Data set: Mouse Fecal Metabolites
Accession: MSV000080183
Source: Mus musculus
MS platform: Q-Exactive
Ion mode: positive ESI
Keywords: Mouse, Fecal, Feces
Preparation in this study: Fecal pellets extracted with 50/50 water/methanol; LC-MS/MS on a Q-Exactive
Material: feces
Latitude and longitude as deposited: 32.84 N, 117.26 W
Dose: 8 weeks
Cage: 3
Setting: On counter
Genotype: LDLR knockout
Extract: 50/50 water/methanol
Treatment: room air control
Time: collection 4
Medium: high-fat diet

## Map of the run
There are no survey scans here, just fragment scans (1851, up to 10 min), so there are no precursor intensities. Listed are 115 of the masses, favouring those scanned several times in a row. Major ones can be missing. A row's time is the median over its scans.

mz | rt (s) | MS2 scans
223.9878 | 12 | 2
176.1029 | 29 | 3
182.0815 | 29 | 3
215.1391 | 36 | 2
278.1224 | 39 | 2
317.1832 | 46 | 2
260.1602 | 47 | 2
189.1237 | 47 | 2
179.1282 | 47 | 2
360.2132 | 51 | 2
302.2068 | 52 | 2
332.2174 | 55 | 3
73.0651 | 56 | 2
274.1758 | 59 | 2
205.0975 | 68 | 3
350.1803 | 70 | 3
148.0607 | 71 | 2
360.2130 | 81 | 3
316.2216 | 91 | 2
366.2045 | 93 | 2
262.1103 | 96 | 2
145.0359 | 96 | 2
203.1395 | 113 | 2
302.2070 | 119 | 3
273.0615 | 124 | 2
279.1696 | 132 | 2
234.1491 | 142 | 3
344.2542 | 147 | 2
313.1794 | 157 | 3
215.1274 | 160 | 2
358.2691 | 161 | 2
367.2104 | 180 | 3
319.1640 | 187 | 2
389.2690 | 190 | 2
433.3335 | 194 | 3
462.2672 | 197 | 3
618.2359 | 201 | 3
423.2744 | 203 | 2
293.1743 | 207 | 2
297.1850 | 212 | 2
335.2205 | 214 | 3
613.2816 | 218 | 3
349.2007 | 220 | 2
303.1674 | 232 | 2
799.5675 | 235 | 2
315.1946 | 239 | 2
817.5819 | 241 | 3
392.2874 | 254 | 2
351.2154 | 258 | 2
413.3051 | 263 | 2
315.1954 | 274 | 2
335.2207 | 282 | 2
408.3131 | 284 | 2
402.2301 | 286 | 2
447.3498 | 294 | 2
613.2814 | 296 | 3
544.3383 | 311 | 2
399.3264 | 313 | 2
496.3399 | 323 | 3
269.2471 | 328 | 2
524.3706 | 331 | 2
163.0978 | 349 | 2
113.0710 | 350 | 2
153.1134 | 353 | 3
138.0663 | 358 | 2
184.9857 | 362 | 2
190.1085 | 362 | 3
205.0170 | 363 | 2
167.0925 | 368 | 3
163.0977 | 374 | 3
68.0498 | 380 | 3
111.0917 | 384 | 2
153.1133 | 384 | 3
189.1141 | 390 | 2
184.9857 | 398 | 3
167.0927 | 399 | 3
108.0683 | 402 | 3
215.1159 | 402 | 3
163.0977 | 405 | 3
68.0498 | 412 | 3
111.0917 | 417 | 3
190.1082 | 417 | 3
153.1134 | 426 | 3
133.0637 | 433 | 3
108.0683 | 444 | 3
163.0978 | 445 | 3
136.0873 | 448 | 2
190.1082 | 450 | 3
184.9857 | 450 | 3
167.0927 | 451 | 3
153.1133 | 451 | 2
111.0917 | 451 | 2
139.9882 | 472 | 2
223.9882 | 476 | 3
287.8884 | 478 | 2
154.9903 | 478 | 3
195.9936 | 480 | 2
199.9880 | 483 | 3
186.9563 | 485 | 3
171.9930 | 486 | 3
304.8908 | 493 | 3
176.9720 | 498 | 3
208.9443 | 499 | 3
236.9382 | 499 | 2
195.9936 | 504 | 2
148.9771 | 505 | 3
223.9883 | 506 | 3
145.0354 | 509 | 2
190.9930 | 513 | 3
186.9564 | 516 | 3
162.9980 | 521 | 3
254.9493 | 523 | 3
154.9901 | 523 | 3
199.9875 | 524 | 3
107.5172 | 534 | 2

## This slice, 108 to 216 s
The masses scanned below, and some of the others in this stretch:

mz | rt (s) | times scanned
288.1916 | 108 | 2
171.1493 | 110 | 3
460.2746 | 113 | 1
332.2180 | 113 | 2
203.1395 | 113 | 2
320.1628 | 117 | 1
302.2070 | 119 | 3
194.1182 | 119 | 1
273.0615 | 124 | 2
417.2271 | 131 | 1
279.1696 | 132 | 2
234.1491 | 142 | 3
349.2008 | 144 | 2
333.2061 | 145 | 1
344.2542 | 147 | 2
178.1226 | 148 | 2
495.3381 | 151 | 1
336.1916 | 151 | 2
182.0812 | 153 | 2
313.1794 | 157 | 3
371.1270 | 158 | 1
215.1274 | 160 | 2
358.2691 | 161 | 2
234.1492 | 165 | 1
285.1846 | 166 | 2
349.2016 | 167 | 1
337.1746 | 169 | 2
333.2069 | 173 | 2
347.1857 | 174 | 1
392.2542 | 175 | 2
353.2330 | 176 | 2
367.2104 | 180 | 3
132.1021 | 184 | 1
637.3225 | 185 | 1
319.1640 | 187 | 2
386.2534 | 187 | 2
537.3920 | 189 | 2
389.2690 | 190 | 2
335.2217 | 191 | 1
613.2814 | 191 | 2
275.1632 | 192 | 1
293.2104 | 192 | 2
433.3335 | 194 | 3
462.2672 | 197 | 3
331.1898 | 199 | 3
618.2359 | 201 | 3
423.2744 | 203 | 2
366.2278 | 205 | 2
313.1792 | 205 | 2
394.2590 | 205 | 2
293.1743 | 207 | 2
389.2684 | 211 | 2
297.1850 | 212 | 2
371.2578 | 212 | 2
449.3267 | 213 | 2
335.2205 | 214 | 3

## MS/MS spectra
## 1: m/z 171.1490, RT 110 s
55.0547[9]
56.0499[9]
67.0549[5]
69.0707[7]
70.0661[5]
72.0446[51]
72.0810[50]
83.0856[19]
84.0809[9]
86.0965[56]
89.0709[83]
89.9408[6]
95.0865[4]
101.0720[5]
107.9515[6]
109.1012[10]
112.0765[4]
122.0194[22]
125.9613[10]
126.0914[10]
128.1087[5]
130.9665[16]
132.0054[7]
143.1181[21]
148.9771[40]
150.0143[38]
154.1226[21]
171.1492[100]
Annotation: Likely formula C9H18N2O ([M+H]+, ion C9H19N2O+). Confidence 0.93.
Ranked candidates for C9H18N2O [M+H]+:
3-Cyclohexyl-1,1-dimethylurea, CN(C)C(=O)NC1CCCCC1 16%
something else 84%
Fragment ions:
55.0547 C4H7+
56.0499 C3H6N+
67.0549 C5H7+
69.0707 C5H9+
70.0661 C4H8N+
72.0446 C3H6NO+
72.0810 C4H10N+
83.0856 C6H11+
84.0809 C5H10N+
86.0965 C5H12N+
89.0709 C3H9N2O+
95.0865 C7H11+
101.0720 C4H9N2O+
109.1012 C8H13+
112.0765 C6H10NO+
126.0914 C7H12NO+
143.1181 C7H15N2O+
154.1226 C9H16NO+
171.1492 C9H19N2O+ precursor

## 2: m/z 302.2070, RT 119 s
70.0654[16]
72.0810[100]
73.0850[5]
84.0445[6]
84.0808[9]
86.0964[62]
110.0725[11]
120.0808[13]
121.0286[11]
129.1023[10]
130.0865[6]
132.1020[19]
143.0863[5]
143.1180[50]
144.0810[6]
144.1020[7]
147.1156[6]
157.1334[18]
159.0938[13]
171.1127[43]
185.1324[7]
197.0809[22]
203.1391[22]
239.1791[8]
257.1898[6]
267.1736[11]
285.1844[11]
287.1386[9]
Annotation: Likely formula C14H27N3O4 ([M+H]+, ion C14H28N3O4+). Confidence 0.95.
Ranked candidates for C14H27N3O4 [M+H]+:
Ala-Ile-Val, CCC(C)C(NC(=O)C(C)N)C(=O)NC(C(=O)O)C(C)C 8%
Ala-Val-Ile, CCC(C)C(NC(=O)C(NC(=O)C(C)N)C(C)C)C(=O)O 7%
something else 85%
Fragment ions:
70.0654 C4H8N+
72.0810 C4H10N+
84.0445 C4H6NO+
84.0808 C5H10N+
86.0964 C5H12N+
120.0808 C8H10N+
121.0286 C7H5O2+
129.1023 C6H13N2O+
130.0865 C6H12NO2+
132.1020 C6H14NO2+
143.0863 C11H11+
143.1180 C7H15N2O+
144.0810 C10H10N+
144.1020 C7H14NO2+
157.1334 C8H17N2O+
171.1127 C8H15N2O2+
203.1391 C9H19N2O3+

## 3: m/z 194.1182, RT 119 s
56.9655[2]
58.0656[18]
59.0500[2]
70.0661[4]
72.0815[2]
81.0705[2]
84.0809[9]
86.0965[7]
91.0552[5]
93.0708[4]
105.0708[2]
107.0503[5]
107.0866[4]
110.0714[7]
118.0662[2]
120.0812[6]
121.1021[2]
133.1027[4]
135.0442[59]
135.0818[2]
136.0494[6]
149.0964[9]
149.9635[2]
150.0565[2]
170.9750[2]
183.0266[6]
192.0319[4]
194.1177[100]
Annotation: Ion formula C11H16NO2+; adduct and structure open. Confidence 0.96.
Fragment ions:
58.0656 C3H8N+
70.0661 C4H8N+
84.0809 C5H10N+
86.0965 C5H12N+
91.0552 C7H7+
93.0708 C7H9+
107.0503 C7H7O+
107.0866 C8H11+
120.0812 C8H10N+
135.0442 C8H7O2+
149.0964 C10H13O+
194.1177 C11H16NO2+ precursor

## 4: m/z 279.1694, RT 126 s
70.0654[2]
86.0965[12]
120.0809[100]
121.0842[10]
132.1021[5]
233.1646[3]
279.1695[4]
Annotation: Putatively H-Phe-Leu-OH (C15H22N2O3, [M+H]+): CC(C)CC(NC(=O)C(N)Cc1ccccc1)C(=O)O The spectrum does not separate it from Phenylalanylisoleucine (CCC(C)C(NC(=O)C(N)Cc1ccccc1)C(=O)O). Belongs to Organic acids and derivatives / Carboxylic acids and derivatives.
Fragment ions:
70.0654 C4H8N+
86.0965 C5H12N+
120.0809 C8H10N+
132.1021 C6H14NO2+
233.1646 C14H21N2O+
279.1695 C15H23N2O3+ precursor

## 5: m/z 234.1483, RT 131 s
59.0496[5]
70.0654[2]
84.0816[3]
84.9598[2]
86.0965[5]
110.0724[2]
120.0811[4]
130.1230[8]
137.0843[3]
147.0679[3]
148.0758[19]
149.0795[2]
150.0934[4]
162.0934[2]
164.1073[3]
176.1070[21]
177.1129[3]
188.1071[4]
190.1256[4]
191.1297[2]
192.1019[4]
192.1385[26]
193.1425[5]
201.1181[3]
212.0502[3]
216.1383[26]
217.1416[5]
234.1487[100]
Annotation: Ion formula C14H20NO2+; adduct and structure open. Confidence 1.00.
Fragment ions:
59.0496 C3H7O+
70.0654 C4H8N+
84.0816 C5H10N+
86.0965 C5H12N+
120.0811 C8H10N+
130.1230 C7H16NO+
137.0843 C8H11NO+•
147.0679 C9H9NO+•
148.0758 C9H10NO+
164.1073 C10H14NO+
176.1070 C11H14NO+
188.1071 C12H14NO+
192.1019 C11H14NO2+
192.1385 C12H18NO+
216.1383 C14H18NO+
234.1487 C14H20NO2+ precursor

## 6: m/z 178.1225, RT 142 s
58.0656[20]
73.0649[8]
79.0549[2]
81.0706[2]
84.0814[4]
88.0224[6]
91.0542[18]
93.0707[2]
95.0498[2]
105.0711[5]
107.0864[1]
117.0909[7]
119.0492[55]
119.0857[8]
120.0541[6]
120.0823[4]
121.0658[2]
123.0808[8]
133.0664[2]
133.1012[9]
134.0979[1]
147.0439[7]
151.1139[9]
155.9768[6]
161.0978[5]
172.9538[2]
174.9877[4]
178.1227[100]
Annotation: Likely formula C11H15NO ([M+H]+, ion C11H16NO+). Confidence 0.97.
Fragment ions:
58.0656 C3H8N+
73.0649 C4H9O+
84.0814 C5H10N+
91.0542 C7H7+
93.0707 C7H9+
105.0711 C8H9+
119.0492 C8H7O+
119.0857 C9H11+
123.0808 C8H11O+
133.1012 C10H13+
178.1227 C11H16NO+ precursor

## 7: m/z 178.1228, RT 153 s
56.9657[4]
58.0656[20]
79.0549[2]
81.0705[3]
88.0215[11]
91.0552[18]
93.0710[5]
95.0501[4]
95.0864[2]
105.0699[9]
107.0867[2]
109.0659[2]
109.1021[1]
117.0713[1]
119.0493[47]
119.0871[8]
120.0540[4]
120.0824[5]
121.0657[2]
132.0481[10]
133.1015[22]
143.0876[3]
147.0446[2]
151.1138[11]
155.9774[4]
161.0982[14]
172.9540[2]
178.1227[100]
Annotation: Ion formula C11H16NO+; adduct and structure open. Confidence 1.00.
Ranked candidates for C11H16NO [M]+:
(2-formylphenyl)methyl-trimethylazanium, C[N+](C)(C)Cc1ccccc1C=O 16%
trimethyl(phenacyl)azanium, C[N+](C)(C)CC(=O)c1ccccc1 9%
(3-formylphenyl)methyl-trimethylazanium, C[N+](C)(C)Cc1cccc(C=O)c1 6%
something else 69%
Fragment ions:
58.0656 C3H8N+
79.0549 C6H7+
81.0705 C6H9+
91.0552 C7H7+
93.0710 C7H9+
95.0501 C6H7O+
105.0699 C8H9+
107.0867 C8H11+
119.0493 C8H7O+
133.1015 C10H13+
178.1227 C11H16NO+ precursor

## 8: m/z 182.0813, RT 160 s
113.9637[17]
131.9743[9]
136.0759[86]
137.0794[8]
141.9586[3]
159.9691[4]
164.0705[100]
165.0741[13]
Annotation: Likely formula C9H11NO3 ([M+H]+, ion C9H12NO3+). Confidence 0.90.
Fragment ions:
136.0759 C8H10NO+
164.0705 C9H10NO2+

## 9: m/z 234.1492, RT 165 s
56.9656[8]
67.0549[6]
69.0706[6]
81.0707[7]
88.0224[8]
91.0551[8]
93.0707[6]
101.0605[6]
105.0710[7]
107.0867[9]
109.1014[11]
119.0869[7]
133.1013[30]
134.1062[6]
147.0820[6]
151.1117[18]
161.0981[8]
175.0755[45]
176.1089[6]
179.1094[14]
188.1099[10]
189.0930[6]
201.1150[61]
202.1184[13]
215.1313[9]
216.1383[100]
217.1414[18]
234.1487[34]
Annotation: Ion formula C14H20NO2+; adduct and structure open. Confidence 1.00.
Fragment ions:
67.0549 C5H7+
69.0706 C5H9+
81.0707 C6H9+
91.0551 C7H7+
93.0707 C7H9+
101.0605 C5H9O2+
105.0710 C8H9+
107.0867 C8H11+
109.1014 C8H13+
133.1013 C10H13+
151.1117 C10H15O+
175.0755 C11H11O2+
201.1150 C13H15NO+•
216.1383 C14H18NO+
234.1487 C14H20NO2+ precursor

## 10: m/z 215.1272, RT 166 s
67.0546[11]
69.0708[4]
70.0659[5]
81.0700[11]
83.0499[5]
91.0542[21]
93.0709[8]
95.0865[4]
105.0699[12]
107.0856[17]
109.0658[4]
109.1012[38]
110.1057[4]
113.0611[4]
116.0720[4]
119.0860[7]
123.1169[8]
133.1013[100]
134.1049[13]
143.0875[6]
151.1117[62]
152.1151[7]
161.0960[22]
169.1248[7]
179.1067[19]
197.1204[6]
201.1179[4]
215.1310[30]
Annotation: [M+H]+ of C11H18O4. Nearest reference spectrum 2-Undecenedioic acid, C(=CCCCCCCCC(=O)O)C(=O)O; the fit is partial, so an isomer is as likely. In shorthand, FA 11:2;O2. Belongs to Fatty Acyls.
Fragment ions:
81.0700 C6H9+
83.0499 C5H7O+
91.0542 C7H7+
93.0709 C7H9+
105.0699 C8H9+
107.0856 C8H11+
109.0658 C7H9O+
109.1012 C8H13+
123.1169 C9H15+
133.1013 C10H13+
151.1117 C10H15O+

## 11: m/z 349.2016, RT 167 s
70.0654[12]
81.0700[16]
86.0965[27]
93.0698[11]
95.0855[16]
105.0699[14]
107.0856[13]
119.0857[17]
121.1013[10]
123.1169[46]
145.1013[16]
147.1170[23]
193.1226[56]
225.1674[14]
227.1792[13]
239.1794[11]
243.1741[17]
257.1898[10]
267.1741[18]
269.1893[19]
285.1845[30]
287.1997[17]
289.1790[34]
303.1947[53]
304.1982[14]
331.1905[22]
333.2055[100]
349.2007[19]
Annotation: Precursor ion composition C20H29O5+; no structure assigned.
Fragment ions:
81.0700 C6H9+
93.0698 C7H9+
95.0855 C7H11+
105.0699 C8H9+
107.0856 C8H11+
119.0857 C9H11+
121.1013 C9H13+
123.1169 C9H15+
145.1013 C11H13+
147.1170 C11H15+
193.1226 C12H17O2+
227.1792 C17H23+
239.1794 C18H23+
243.1741 C17H23O+
257.1898 C18H25O+
267.1741 C19H23O+
269.1893 C19H25O+
285.1845 C19H25O2+
287.1997 C19H27O2+
289.1790 C18H25O3+
303.1947 C19H27O3+
331.1905 C20H27O4+
349.2007 C20H29O5+ precursor

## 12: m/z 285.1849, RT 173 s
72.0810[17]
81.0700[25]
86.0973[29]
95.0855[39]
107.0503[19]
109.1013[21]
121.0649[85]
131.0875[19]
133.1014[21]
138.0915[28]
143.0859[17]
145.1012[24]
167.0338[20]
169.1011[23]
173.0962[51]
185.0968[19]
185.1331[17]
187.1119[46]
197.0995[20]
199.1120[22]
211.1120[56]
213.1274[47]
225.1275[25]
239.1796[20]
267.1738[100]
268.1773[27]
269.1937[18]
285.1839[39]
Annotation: Precursor ion composition C19H25O2+; no structure assigned.
Fragment ions:
81.0700 C6H9+
95.0855 C7H11+
107.0503 C7H7O+
109.1013 C8H13+
121.0649 C8H9O+
133.1014 C10H13+
143.0859 C11H11+
145.1012 C11H13+
169.1011 C13H13+
173.0962 C12H13O+
185.0968 C13H13O+
185.1331 C14H17+
187.1119 C13H15O+
199.1120 C14H15O+
211.1120 C15H15O+
213.1274 C15H17O+
225.1275 C16H17O+
239.1796 C18H23+
267.1738 C19H23O+
285.1839 C19H25O2+ precursor

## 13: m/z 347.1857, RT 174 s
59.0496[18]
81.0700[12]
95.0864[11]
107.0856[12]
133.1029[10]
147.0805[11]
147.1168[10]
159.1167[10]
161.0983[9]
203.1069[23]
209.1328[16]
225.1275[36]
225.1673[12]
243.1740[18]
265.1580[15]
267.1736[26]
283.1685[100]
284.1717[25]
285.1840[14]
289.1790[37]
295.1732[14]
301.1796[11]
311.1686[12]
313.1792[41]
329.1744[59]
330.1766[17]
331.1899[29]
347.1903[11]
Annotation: Ion formula C20H27O5+; adduct and structure open. Confidence 1.00.
Fragment ions:
59.0496 C3H7O+
81.0700 C6H9+
95.0864 C7H11+
107.0856 C8H11+
147.0805 C10H11O+
147.1168 C11H15+
159.1167 C12H15+
203.1069 C13H15O2+
209.1328 C16H17+
225.1275 C16H17O+
243.1740 C17H23O+
265.1580 C19H21O+
267.1736 C19H23O+
283.1685 C19H23O2+
285.1840 C19H25O2+
289.1790 C18H25O3+
301.1796 C19H25O3+
329.1744 C20H25O4+

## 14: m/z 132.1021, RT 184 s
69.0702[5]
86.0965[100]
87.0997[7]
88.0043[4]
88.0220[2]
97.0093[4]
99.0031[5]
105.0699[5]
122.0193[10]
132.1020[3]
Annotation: Likely formula C6H13NO2 ([M+H]+, ion C6H14NO2+). Confidence 0.96. Likely class: Carboxylic acids and derivatives.
Ranked candidates for C6H13NO2 [M+H]+:
Leucine, CC(C)CC(N)C(=O)O 21%
Isoleucine, CCC(C)C(N)C(=O)O 13%
Norleucine, CCCCC(N)C(=O)O 3%
something else 63%
Fragment ions:
69.0702 C5H9+
86.0965 C5H12N+
132.1020 C6H14NO2+ precursor

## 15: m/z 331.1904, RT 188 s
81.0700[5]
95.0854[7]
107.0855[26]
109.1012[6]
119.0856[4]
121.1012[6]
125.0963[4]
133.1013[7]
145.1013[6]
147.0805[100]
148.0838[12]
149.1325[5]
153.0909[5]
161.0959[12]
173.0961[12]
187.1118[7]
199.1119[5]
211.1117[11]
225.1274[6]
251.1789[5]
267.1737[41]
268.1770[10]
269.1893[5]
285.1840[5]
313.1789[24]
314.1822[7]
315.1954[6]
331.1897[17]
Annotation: Ion formula C20H27O4+; adduct and structure open. Confidence 1.00.
Fragment ions:
81.0700 C6H9+
95.0854 C7H11+
107.0855 C8H11+
109.1012 C8H13+
119.0856 C9H11+
121.1012 C9H13+
125.0963 C8H13O+
133.1013 C10H13+
145.1013 C11H13+
147.0805 C10H11O+
149.1325 C11H17+
153.0909 C9H13O2+
161.0959 C11H13O+
173.0961 C12H13O+
187.1118 C13H15O+
199.1119 C14H15O+
211.1117 C15H15O+
225.1274 C16H17O+
251.1789 C19H23+
267.1737 C19H23O+
269.1893 C19H25O+
285.1840 C19H25O2+
313.1789 C20H25O3+
331.1897 C20H27O4+ precursor

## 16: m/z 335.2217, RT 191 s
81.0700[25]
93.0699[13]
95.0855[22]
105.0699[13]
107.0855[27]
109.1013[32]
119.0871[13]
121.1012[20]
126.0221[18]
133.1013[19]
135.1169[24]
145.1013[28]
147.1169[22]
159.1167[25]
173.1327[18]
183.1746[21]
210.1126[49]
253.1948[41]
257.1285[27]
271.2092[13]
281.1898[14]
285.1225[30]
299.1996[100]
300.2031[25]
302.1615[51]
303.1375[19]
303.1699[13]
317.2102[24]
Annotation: Ion formula C20H31O4+; adduct and structure open. Confidence 0.98.
Fragment ions:
81.0700 C6H9+
93.0699 C7H9+
95.0855 C7H11+
105.0699 C8H9+
107.0855 C8H11+
109.1013 C8H13+
121.1012 C9H13+
133.1013 C10H13+
135.1169 C10H15+
145.1013 C11H13+
147.1169 C11H15+
159.1167 C12H15+
173.1327 C13H17+
183.1746 C12H23O+
253.1948 C19H25+
281.1898 C20H25O+
299.1996 C20H27O2+
317.2102 C20H29O3+

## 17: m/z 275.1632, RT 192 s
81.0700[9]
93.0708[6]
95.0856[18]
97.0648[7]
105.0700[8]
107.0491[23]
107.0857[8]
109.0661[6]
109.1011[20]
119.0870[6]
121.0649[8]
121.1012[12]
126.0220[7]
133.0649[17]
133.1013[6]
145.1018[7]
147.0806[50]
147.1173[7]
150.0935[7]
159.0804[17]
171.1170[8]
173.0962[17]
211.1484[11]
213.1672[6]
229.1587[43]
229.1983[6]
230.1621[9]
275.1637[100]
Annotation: Ion formula C17H23O3+; adduct and structure open. Confidence 1.00. Likely class: Prenol lipids.
Fragment ions:
81.0700 C6H9+
93.0708 C7H9+
95.0856 C7H11+
97.0648 C6H9O+
105.0700 C8H9+
107.0491 C7H7O+
107.0857 C8H11+
109.1011 C8H13+
121.0649 C8H9O+
121.1012 C9H13+
133.0649 C9H9O+
133.1013 C10H13+
145.1018 C11H13+
147.0806 C10H11O+
147.1173 C11H15+
159.0804 C11H11O+
171.1170 C13H15+
173.0962 C12H13O+
211.1484 C16H19+
229.1587 C16H21O+
275.1637 C17H23O3+ precursor

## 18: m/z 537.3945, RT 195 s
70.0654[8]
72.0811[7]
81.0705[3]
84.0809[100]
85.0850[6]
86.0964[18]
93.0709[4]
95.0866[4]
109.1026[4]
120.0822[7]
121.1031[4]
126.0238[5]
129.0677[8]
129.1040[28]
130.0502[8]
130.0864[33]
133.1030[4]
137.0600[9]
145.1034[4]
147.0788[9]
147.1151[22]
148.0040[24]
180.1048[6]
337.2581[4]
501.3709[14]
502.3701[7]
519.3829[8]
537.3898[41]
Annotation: Likely formula C30H52N2O6 ([M+H]+, ion C30H53N2O6+). Confidence 0.96. Likely class: Steroids and steroid derivatives.
Ranked candidates for C30H52N2O6 [M+H]+:
Lys-bMCA, CC(CCC(=O)NC(CCCCN)C(=O)O)C1CCC2C3C(O)C(O)C4CC(O)CCC4(C)C3CCC12C (in silico) 7%
Lys-CA, CC(CCC(=O)NC(CCCCN)C(=O)O)C1CCC2C3C(O)CC4CC(O)CCC4(C)C3CC(O)C12C 5%
something else 88%
Fragment ions:
70.0654 C4H8N+
72.0811 C4H10N+
84.0809 C5H10N+
86.0964 C5H12N+
93.0709 C7H9+
130.0502 C5H8NO3+
130.0864 C6H12NO2+
137.0600 C8H9O2+
337.2581 C17H37O6+
501.3709 C30H49N2O4+
519.3829 C30H51N2O5+
537.3898 C30H53N2O6+ precursor

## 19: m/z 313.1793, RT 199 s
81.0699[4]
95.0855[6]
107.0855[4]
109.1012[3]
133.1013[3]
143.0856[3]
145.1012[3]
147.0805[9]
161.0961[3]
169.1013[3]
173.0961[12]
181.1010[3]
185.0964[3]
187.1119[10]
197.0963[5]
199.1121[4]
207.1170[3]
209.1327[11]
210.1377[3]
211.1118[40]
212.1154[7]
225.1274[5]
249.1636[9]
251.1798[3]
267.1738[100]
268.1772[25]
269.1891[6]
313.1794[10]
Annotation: Ion formula C20H25O3+; adduct and structure open. Confidence 1.00.
Fragment ions:
95.0855 C7H11+
147.0805 C10H11O+
173.0961 C12H13O+
187.1119 C13H15O+
197.0963 C14H13O+
209.1327 C16H17+
211.1118 C15H15O+
225.1274 C16H17O+
249.1636 C19H21+
267.1738 C19H23O+
269.1891 C19H25O+
313.1794 C20H25O3+ precursor

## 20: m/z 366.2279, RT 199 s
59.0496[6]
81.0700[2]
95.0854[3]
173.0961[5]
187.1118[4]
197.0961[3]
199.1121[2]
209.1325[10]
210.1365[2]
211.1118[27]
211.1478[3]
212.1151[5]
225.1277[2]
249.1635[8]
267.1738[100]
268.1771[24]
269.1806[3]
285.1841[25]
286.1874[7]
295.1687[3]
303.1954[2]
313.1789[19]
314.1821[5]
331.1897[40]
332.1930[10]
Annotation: Likely formula C20H28O5 ([M+NH4]+, ion C20H32NO5+). Confidence 0.95. Likely class: Prenol lipids.
Fragment ions:
59.0496 C3H7O+
173.0961 C12H13O+
187.1118 C13H15O+
249.1635 C19H21+
267.1738 C19H23O+
285.1841 C19H25O2+
313.1789 C20H25O3+
331.1897 C20H27O4+

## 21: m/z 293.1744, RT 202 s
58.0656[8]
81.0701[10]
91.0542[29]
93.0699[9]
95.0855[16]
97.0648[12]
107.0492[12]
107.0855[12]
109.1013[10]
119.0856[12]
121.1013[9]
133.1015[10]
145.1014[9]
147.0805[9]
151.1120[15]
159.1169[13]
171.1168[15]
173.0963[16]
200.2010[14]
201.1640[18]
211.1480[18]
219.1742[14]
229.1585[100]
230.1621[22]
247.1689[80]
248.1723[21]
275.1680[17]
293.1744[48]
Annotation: Likely formula C17H24O4 ([M+H]+, ion C17H25O4+). Confidence 0.95.
Ranked candidates for C17H24O4 [M+H]+:
Aquilarabietic acid K, CC1(C(=O)O)CCCC2(C)C3CCC(=O)CC3C(=O)CC12 40%
CC1(C(=O)O)CCCC2(C)C1CCC13OC1C(=O)CCC23 6%
CC1(C(=O)O)CCCC2(C)C1CCC1=CC(=O)CCC12O 5%
something else 49%
Fragment ions:
81.0701 C6H9+
91.0542 C7H7+
93.0699 C7H9+
95.0855 C7H11+
97.0648 C6H9O+
107.0492 C7H7O+
107.0855 C8H11+
109.1013 C8H13+
119.0856 C9H11+
121.1013 C9H13+
133.1015 C10H13+
145.1014 C11H13+
147.0805 C10H11O+
151.1120 C10H15O+
159.1169 C12H15+
171.1168 C13H15+
173.0963 C12H13O+
201.1640 C15H21+
211.1480 C16H19+
219.1742 C15H23O+
229.1585 C16H21O+
247.1689 C16H23O2+
293.1744 C17H25O4+ precursor

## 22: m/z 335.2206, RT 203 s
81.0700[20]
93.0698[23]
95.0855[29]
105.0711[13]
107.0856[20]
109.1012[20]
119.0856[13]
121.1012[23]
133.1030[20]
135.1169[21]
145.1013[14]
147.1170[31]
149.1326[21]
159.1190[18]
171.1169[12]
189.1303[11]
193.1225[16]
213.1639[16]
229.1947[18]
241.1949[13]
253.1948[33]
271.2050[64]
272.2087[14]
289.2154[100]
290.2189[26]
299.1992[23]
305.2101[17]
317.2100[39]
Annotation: Likely formula C20H30O4 ([M+H]+, ion C20H31O4+). Confidence 0.90.
Ranked candidates for C20H30O4 [M+H]+:
C=CC1(C)CC(O)C2(CCC3C(C)(C(=O)O)CCCC3(C)C2=O)C1 21%
CC12CCOC1C1C(=O)CC3C(C)(C(=O)O)CCCC3(C)C1CC2 9%
CC1(C2CO2)CC2CCC3C(C)(C(=O)O)CCCC3(C)C23OC3C1 7%
something else 63%
Fragment ions:
81.0700 C6H9+
93.0698 C7H9+
95.0855 C7H11+
105.0711 C8H9+
107.0856 C8H11+
109.1012 C8H13+
119.0856 C9H11+
121.1012 C9H13+
135.1169 C10H15+
145.1013 C11H13+
147.1170 C11H15+
149.1326 C11H17+
171.1169 C13H15+
193.1225 C12H17O2+
213.1639 C16H21+
229.1947 C17H25+
241.1949 C18H25+
253.1948 C19H25+
271.2050 C19H27O+
289.2154 C19H29O2+
299.1992 C20H27O2+
305.2101 C19H29O3+
317.2100 C20H29O3+

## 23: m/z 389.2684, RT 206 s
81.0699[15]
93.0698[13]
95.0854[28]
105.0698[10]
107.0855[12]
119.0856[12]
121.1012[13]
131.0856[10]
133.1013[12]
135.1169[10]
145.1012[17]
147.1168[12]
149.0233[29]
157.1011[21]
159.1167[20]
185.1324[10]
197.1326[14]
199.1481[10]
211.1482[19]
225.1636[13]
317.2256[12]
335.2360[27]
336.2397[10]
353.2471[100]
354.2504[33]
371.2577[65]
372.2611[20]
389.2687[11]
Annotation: Ion formula C24H37O4+; adduct and structure open. Confidence 1.00. Likely class: Steroids and steroid derivatives.
Fragment ions:
81.0699 C6H9+
93.0698 C7H9+
95.0854 C7H11+
105.0698 C8H9+
107.0855 C8H11+
119.0856 C9H11+
121.1012 C9H13+
131.0856 C10H11+
133.1013 C10H13+
135.1169 C10H15+
145.1012 C11H13+
147.1168 C11H15+
149.0233 C8H5O3+
157.1011 C12H13+
159.1167 C12H15+
185.1324 C14H17+
197.1326 C15H17+
199.1481 C15H19+
211.1482 C16H19+
225.1636 C17H21+
317.2256 C24H29+
335.2360 C24H31O+
353.2471 C24H33O2+
371.2577 C24H35O3+
389.2687 C24H37O4+ precursor

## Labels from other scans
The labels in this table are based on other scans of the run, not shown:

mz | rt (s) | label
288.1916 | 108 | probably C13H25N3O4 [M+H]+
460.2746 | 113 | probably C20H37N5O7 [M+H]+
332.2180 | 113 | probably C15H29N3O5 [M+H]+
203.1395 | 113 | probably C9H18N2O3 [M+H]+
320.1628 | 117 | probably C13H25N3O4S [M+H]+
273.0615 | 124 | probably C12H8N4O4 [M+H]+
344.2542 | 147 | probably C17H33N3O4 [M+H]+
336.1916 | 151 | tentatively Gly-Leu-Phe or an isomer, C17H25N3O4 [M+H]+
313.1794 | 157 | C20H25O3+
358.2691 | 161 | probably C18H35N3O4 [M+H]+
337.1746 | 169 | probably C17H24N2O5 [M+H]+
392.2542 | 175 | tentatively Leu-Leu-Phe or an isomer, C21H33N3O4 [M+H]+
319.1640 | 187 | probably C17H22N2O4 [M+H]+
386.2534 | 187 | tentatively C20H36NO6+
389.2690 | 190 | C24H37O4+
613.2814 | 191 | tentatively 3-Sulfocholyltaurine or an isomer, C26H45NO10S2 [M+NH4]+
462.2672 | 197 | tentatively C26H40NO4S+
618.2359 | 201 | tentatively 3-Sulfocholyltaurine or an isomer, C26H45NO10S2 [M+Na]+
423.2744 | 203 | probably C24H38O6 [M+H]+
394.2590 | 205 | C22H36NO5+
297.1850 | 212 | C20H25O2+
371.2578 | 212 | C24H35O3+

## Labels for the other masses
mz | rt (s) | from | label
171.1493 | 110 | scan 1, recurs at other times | probably C9H18N2O [M+H]+ (perhaps background, or a peak's tail)
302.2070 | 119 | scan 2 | probably C14H27N3O4 [M+H]+
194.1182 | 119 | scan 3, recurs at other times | C11H16NO2+ (perhaps background, or a peak's tail)
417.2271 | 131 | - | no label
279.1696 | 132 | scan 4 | putatively H-Phe-Leu-OH or an isomer, C15H22N2O3 [M+H]+
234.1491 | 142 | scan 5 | C14H20NO2+
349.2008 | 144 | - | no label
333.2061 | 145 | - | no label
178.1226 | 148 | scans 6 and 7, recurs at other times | probably C11H15NO [M+H]+ (perhaps background, or a peak's tail)
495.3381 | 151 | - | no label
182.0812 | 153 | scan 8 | probably C9H11NO3 [M+H]+
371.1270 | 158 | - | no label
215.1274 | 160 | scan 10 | tentatively 2-Undecenedioic acid or an isomer, C11H18O4 [M+H]+
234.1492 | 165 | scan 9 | C14H20NO2+
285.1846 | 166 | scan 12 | C19H25O2+
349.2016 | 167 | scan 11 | C20H29O5+
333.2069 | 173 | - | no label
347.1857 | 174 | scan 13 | C20H27O5+
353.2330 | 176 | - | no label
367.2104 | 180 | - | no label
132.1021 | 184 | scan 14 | probably C6H13NO2 [M+H]+
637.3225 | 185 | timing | probably [2M+H]+ of the molecule that gives 319.1640 (C17H22N2O4)
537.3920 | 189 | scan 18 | probably C30H52N2O6 [M+H]+
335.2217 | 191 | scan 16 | C20H31O4+
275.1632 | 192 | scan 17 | C17H23O3+
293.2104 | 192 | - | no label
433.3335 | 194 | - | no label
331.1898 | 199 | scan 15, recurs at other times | C20H27O4+ (perhaps background, or a peak's tail)
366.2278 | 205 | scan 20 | probably C20H28O5 [M+NH4]+
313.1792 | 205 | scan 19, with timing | probably [M+H-2H2O]+ of the molecule that gives 366.2278 (C20H28O5)
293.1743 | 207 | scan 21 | probably C17H24O4 [M+H]+
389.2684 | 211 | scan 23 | C24H37O4+
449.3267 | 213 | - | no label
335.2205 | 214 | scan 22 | probably C20H30O4 [M+H]+

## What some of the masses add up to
- At 187 s, 2 masses probably come from one molecule, C17H22N2O4: 319.1640 [M+H]+ and 637.3225 [2M+H]+.
- At 205 s, 2 masses probably come from one molecule, C20H28O5: 366.2278 [M+NH4]+ and 313.1792 [M+H-2H2O]+.